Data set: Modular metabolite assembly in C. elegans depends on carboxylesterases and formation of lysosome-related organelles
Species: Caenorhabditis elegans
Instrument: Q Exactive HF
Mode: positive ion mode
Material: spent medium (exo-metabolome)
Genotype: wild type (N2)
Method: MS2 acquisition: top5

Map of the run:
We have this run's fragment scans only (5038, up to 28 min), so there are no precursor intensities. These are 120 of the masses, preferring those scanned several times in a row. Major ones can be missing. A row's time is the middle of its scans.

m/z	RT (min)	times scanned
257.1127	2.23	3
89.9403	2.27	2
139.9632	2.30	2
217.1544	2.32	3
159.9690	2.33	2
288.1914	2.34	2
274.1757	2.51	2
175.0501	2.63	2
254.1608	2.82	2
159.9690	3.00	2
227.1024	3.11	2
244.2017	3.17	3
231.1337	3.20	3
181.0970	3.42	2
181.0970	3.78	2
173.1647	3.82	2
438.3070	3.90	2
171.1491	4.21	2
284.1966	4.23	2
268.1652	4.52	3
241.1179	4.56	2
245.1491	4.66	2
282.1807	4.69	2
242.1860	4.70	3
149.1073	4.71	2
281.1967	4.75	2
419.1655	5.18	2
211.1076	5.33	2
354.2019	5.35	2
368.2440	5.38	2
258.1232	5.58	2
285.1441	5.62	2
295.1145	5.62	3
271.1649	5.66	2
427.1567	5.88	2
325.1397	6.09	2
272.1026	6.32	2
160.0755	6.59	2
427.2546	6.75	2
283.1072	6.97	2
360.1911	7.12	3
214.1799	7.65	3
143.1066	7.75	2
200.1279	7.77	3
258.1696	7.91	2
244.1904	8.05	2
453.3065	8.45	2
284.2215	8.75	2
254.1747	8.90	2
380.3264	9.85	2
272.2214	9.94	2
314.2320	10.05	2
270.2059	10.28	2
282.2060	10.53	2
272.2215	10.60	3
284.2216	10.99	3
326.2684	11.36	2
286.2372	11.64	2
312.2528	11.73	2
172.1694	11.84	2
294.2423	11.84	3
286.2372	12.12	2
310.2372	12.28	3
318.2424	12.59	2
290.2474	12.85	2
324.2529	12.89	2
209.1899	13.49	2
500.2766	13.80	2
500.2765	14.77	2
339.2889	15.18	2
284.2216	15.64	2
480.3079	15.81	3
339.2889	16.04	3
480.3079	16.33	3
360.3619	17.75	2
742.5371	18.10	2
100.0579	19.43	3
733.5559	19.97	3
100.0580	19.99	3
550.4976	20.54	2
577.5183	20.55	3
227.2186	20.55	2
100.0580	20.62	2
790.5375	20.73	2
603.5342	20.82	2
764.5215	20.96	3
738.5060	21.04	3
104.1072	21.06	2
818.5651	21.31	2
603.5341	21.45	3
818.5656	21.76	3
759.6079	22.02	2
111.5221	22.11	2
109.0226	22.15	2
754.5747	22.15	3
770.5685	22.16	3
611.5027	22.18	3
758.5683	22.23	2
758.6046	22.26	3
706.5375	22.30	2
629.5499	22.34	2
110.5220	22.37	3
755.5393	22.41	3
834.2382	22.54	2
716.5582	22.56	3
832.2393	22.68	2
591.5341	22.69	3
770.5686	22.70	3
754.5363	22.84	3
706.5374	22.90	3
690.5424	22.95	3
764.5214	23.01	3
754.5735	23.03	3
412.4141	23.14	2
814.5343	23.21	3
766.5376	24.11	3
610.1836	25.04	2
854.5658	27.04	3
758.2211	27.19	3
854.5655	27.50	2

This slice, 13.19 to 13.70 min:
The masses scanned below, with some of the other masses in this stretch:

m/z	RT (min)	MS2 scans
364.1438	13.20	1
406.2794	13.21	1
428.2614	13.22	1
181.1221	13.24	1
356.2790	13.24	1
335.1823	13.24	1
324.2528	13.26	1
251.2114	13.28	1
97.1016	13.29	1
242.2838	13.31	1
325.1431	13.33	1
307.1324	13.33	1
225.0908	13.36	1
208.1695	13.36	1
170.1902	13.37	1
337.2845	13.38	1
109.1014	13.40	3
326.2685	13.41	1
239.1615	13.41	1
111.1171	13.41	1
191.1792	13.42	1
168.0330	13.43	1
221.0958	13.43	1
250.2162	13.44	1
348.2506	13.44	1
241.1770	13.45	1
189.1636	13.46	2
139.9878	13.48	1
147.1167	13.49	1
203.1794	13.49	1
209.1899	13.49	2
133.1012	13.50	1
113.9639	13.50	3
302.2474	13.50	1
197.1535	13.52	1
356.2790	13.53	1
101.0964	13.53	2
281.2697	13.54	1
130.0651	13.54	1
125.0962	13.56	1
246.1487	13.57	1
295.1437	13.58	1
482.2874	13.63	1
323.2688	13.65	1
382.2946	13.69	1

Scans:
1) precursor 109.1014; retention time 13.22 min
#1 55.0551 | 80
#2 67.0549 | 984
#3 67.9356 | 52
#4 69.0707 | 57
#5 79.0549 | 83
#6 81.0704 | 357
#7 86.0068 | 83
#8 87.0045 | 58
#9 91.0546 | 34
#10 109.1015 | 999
The ion is C8H13+.
Fragment ions: 109.1015 = precursor | 81.0704 = C6H9+ | 79.0549 = C6H7+ | 69.0707 = C5H9+ | 67.0549 = C5H7+ | 55.0551 = C4H7+

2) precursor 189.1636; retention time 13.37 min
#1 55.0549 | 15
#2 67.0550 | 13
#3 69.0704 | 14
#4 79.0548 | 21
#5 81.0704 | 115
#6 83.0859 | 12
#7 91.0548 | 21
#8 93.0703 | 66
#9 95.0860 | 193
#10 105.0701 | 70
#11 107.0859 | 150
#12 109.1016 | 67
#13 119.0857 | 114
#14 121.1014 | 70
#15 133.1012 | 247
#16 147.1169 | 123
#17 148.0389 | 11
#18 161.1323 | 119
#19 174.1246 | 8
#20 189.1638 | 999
The ion is C14H21+.
Fragment ions: 189.1638 = precursor | 161.1323 = C12H17+ | 147.1169 = C11H15+ | 133.1012 = C10H13+ | 121.1014 = C9H13+ | 119.0857 = C9H11+ | 109.1016 = C8H13+ | 107.0859 = C8H11+ | 105.0701 = C8H9+ | 95.0860 = C7H11+ | 93.0703 = C7H9+ | 91.0548 = C7H7+ | 83.0859 = C6H11+ | 81.0704 = C6H9+ | 79.0548 = C6H7+ | 69.0704 = C5H9+ | 67.0550 = C5H7+ | 55.0549 = C4H7+

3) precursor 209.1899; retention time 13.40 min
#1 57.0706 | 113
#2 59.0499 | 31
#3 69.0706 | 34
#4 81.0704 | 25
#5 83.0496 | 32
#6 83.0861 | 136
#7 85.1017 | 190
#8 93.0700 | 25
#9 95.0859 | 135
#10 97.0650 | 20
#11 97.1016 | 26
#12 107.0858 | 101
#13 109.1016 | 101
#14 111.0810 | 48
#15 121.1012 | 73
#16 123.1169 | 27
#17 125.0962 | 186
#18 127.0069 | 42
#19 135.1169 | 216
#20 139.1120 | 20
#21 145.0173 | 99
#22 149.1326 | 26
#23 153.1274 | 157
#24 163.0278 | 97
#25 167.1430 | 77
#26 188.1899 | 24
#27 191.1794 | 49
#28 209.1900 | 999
The ion is C14H25O+.
Fragment ions: 209.1900 = precursor | 191.1794 = C14H23+ | 167.1430 = C11H19O+ | 153.1274 = C10H17O+ | 149.1326 = C11H17+ | 139.1120 = C9H15O+ | 135.1169 = C10H15+ | 125.0962 = C8H13O+ | 123.1169 = C9H15+ | 121.1012 = C9H13+ | 111.0810 = C7H11O+ | 109.1016 = C8H13+ | 107.0858 = C8H11+ | 97.1016 = C7H13+ | 97.0650 = C6H9O+ | 95.0859 = C7H11+ | 93.0700 = C7H9+ | 85.1017 = C6H13+ | 83.0861 = C6H11+ | 83.0496 = C5H7O+ | 81.0704 = C6H9+ | 69.0706 = C5H9+ | 59.0499 = C3H7O+ | 57.0706 = C4H9+

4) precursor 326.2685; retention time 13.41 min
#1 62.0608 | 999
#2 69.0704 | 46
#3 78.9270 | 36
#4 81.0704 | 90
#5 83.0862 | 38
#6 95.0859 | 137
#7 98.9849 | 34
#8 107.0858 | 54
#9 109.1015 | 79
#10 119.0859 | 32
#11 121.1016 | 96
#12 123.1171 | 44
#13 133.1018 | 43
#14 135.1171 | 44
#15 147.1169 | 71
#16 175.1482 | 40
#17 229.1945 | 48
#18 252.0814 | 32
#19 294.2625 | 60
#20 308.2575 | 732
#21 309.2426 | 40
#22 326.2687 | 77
A weak lead: NAE 17:2;O, C19H35NO3, [M+H]+.
Fragment ions: 326.2687 = precursor | 309.2426 = C19H33O3+ | 147.1169 = C11H15+ | 135.1171 = C10H15+ | 133.1018 = C10H13+ | 123.1171 = C9H15+ | 121.1016 = C9H13+ | 109.1015 = C8H13+ | 107.0858 = C8H11+ | 95.0859 = C7H11+ | 81.0704 = C6H9+ | 69.0704 = C5H9+ | 62.0608 = C2H8NO+

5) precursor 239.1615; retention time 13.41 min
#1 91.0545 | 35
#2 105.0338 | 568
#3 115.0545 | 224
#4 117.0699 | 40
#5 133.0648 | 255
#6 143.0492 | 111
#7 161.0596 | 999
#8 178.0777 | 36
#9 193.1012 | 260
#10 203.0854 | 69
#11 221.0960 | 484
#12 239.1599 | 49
No formula scored well. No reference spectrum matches.

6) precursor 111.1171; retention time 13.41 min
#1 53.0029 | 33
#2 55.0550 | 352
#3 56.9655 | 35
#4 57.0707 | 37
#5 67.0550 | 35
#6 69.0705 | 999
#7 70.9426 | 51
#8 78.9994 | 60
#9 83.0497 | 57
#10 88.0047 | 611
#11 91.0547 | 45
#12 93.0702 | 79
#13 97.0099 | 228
The ion is C8H15+.
Fragment ions: 69.0705 = C5H9+ | 55.0550 = C4H7+

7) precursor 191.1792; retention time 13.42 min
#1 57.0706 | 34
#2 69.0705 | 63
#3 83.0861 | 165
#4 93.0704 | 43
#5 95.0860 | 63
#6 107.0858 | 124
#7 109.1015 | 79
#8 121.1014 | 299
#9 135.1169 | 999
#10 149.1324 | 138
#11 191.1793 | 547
The ion is C14H23+.
Fragment ions: 191.1793 = precursor | 149.1324 = C11H17+ | 135.1169 = C10H15+ | 121.1014 = C9H13+ | 109.1015 = C8H13+ | 107.0858 = C8H11+ | 95.0860 = C7H11+ | 93.0704 = C7H9+ | 83.0861 = C6H11+ | 69.0705 = C5H9+

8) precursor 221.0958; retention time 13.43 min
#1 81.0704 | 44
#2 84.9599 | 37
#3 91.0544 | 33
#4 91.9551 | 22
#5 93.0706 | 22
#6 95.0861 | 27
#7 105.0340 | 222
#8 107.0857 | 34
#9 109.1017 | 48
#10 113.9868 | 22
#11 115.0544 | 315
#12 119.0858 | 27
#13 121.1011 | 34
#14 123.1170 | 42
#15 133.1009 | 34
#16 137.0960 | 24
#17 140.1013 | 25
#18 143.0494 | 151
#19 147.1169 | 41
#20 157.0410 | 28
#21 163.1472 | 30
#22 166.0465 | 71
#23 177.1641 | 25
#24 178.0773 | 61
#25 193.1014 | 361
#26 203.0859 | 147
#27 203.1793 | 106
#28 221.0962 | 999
The ion is C16H13O+.
Fragment ions: 221.0962 = precursor | 203.0859 = C16H11+ | 193.1014 = C15H13+ | 178.0773 = C14H10+• | 143.0494 = C10H7O+ | 115.0544 = C9H7+ | 105.0340 = C7H5O+ | 91.0544 = C7H7+

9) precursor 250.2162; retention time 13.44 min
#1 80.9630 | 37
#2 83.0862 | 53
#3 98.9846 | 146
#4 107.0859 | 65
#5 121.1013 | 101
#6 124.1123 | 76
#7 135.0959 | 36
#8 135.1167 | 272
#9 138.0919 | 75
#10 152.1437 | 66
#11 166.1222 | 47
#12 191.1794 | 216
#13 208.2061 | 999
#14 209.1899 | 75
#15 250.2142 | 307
The ion is C16H28NO+.
Fragment ions: 209.1899 = C14H25O+ | 208.2061 = C14H26N+ | 191.1794 = C14H23+ | 166.1222 = C10H16NO+ | 152.1437 = C10H18N+ | 138.0919 = C8H12NO+ | 135.1167 = C10H15+ | 124.1123 = C8H14N+ | 121.1013 = C9H13+ | 107.0859 = C8H11+ | 83.0862 = C6H11+

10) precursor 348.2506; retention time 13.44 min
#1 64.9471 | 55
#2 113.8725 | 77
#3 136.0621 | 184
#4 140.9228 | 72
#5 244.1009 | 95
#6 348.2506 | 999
Appears at about the same time as scan 4, and together they fit one molecule, C19H35NO3, as [M+H]+ there and [M+Na]+ here. So this ion is probably C19H35NNaO3+.

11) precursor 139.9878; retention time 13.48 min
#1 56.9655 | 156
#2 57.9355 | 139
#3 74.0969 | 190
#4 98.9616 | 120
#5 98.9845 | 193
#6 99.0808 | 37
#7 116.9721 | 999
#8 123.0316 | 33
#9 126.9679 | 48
Reads as inorganic or metal-containing ion.

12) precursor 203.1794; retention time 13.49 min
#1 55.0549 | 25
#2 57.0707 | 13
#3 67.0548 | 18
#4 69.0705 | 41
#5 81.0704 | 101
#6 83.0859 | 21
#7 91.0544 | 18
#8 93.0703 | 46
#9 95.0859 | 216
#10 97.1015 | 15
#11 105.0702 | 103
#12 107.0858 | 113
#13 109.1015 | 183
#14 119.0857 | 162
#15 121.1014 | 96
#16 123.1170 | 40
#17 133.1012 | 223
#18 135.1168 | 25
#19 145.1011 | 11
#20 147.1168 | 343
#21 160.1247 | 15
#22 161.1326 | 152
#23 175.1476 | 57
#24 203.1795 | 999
The ion is C15H23+.
Fragment ions: 203.1795 = precursor | 161.1326 = C12H17+ | 147.1168 = C11H15+ | 135.1168 = C10H15+ | 133.1012 = C10H13+ | 123.1170 = C9H15+ | 121.1014 = C9H13+ | 119.0857 = C9H11+ | 109.1015 = C8H13+ | 107.0858 = C8H11+ | 105.0702 = C8H9+ | 97.1015 = C7H13+ | 95.0859 = C7H11+ | 93.0703 = C7H9+ | 91.0544 = C7H7+ | 83.0859 = C6H11+ | 81.0704 = C6H9+ | 69.0705 = C5H9+ | 67.0548 = C5H7+ | 55.0549 = C4H7+

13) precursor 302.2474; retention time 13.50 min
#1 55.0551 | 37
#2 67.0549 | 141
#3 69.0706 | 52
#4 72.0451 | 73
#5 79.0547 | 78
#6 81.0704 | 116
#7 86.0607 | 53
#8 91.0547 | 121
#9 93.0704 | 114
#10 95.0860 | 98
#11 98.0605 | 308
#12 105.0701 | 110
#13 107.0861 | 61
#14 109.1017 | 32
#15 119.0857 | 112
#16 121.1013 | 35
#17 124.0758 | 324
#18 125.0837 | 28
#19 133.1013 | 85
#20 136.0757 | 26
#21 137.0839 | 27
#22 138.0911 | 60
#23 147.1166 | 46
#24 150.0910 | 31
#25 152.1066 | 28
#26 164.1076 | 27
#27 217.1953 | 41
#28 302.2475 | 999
The ion is C20H32NO+.
Fragment ions: 302.2475 = precursor | 217.1953 = C16H25+ | 164.1076 = C10H14NO+ | 152.1066 = C9H14NO+ | 150.0910 = C9H12NO+ | 147.1166 = C11H15+ | 138.0911 = C8H12NO+ | 136.0757 = C8H10NO+ | 133.1013 = C10H13+ | 124.0758 = C7H10NO+ | 121.1013 = C9H13+ | 119.0857 = C9H11+ | 109.1017 = C8H13+ | 107.0861 = C8H11+ | 105.0701 = C8H9+ | 98.0605 = C5H8NO+ | 95.0860 = C7H11+ | 93.0704 = C7H9+ | 91.0547 = C7H7+ | 86.0607 = C4H8NO+ | 81.0704 = C6H9+ | 79.0547 = C6H7+ | 72.0451 = C3H6NO+ | 69.0706 = C5H9+ | 67.0549 = C5H7+ | 55.0551 = C4H7+

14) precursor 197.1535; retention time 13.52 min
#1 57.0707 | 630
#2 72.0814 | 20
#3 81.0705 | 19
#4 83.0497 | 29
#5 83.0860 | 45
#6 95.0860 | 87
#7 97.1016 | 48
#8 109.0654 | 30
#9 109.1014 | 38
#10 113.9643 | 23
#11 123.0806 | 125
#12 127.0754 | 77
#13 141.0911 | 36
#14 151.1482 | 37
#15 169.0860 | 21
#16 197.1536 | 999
Likely formula C12H20O2 ([M+H]+, ion C12H21O2+).
Fragment ions: 197.1536 = precursor | 151.1482 = C11H19+ | 141.0911 = C8H13O2+ | 127.0754 = C7H11O2+ | 123.0806 = C8H11O+ | 109.1014 = C8H13+ | 109.0654 = C7H9O+ | 97.1016 = C7H13+ | 95.0860 = C7H11+ | 83.0860 = C6H11+ | 83.0497 = C5H7O+ | 57.0707 = C4H9+

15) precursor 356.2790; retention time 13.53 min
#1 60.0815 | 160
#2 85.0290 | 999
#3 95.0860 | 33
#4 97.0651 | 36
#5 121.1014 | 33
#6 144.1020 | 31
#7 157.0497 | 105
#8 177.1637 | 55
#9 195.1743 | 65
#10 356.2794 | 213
Likely formula C20H37NO4 ([M+H]+, ion C20H38NO4+).
Fragment ions: 356.2794 = precursor | 195.1743 = C13H23O+ | 177.1637 = C13H21+ | 157.0497 = C7H9O4+ | 85.0290 = C4H5O2+ | 60.0815 = C3H10N+

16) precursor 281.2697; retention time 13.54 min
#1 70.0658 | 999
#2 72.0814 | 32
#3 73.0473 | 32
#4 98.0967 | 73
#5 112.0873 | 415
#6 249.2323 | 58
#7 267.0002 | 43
Ion formula probably C16H33N4+.
Fragment ions: 112.0873 = C5H10N3+ | 98.0967 = C6H12N+ | 70.0658 = C4H8N+
Ranked candidates for C16H32N4 [M+H]+: CC1=NCCNC(C)(C)CC(C)=NCCNC(C)(C)C1 (24%) | something else (76%)

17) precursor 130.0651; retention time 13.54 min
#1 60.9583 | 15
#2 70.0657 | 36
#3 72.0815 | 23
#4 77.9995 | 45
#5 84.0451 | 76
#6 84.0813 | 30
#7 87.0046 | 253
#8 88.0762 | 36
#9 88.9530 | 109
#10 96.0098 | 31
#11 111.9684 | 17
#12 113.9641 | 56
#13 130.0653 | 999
Ion formula probably C9H8N+. This spectrum alone may not be enough to confirm it.

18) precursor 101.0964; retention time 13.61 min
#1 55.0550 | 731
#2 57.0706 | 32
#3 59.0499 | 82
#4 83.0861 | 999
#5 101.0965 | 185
Likely formula C6H12O ([M+H]+, ion C6H13O+).
Fragment ions: 101.0965 = precursor | 83.0861 = C6H11+ | 59.0499 = C3H7O+ | 55.0550 = C4H7+

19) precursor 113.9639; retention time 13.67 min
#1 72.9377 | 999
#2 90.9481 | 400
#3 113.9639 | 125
Probably not a sample metabolite as such: iron adduct ion, FeC2H4NO+.

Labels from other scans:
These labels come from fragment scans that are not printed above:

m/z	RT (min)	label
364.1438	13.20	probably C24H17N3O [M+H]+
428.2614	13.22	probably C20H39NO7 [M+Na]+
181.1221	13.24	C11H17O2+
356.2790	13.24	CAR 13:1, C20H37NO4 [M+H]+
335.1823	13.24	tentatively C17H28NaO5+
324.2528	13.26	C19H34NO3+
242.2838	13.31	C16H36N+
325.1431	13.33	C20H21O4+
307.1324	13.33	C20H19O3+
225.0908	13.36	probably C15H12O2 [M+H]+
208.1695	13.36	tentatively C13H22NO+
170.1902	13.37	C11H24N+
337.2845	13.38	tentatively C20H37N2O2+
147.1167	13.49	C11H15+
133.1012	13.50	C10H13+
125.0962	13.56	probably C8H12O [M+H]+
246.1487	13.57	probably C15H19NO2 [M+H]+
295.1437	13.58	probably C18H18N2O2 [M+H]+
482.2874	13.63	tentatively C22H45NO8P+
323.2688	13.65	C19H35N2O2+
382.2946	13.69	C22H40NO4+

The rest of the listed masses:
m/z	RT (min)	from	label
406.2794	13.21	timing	probably [M+H]+ of the molecule that gives 428.2614 (C20H39NO7)
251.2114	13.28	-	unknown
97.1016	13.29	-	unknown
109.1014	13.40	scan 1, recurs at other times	C8H13+ (perhaps background, or a peak's tail)
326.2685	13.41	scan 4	tentatively NAE 17:2;O, C19H35NO3 [M+H]+
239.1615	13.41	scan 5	unknown
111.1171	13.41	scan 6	C8H15+
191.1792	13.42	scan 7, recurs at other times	C14H23+ (perhaps background, or a peak's tail)
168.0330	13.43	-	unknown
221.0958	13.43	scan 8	C16H13O+
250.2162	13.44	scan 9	C16H28NO+
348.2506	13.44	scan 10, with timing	probably [M+Na]+ of the molecule that gives 326.2685 (tentatively NAE 17:2;O)
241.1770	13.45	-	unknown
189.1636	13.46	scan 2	C14H21+
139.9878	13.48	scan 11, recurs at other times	probably an inorganic or metal-containing ion (perhaps background, or a peak's tail)
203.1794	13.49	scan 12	C15H23+
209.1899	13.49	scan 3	C14H25O+
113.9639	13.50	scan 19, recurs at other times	probably an iron adduct ion (perhaps background, or a peak's tail)
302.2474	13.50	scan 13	C20H32NO+
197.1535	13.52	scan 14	probably C12H20O2 [M+H]+
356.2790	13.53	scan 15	probably C20H37NO4 [M+H]+
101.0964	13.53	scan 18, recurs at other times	probably C6H12O [M+H]+ (perhaps background, or a peak's tail)
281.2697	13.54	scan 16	tentatively C16H33N4+
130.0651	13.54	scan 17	tentatively C9H8N+

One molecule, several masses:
- At 13.22 min, 2 masses probably come from one molecule, C20H39NO7: 428.2614 [M+Na]+ and 406.2794 [M+H]+.
- At 13.41 min, 2 masses probably come from one molecule, tentatively NAE 17:2;O (C19H35NO3): 326.2685 [M+H]+ and 348.2506 [M+Na]+.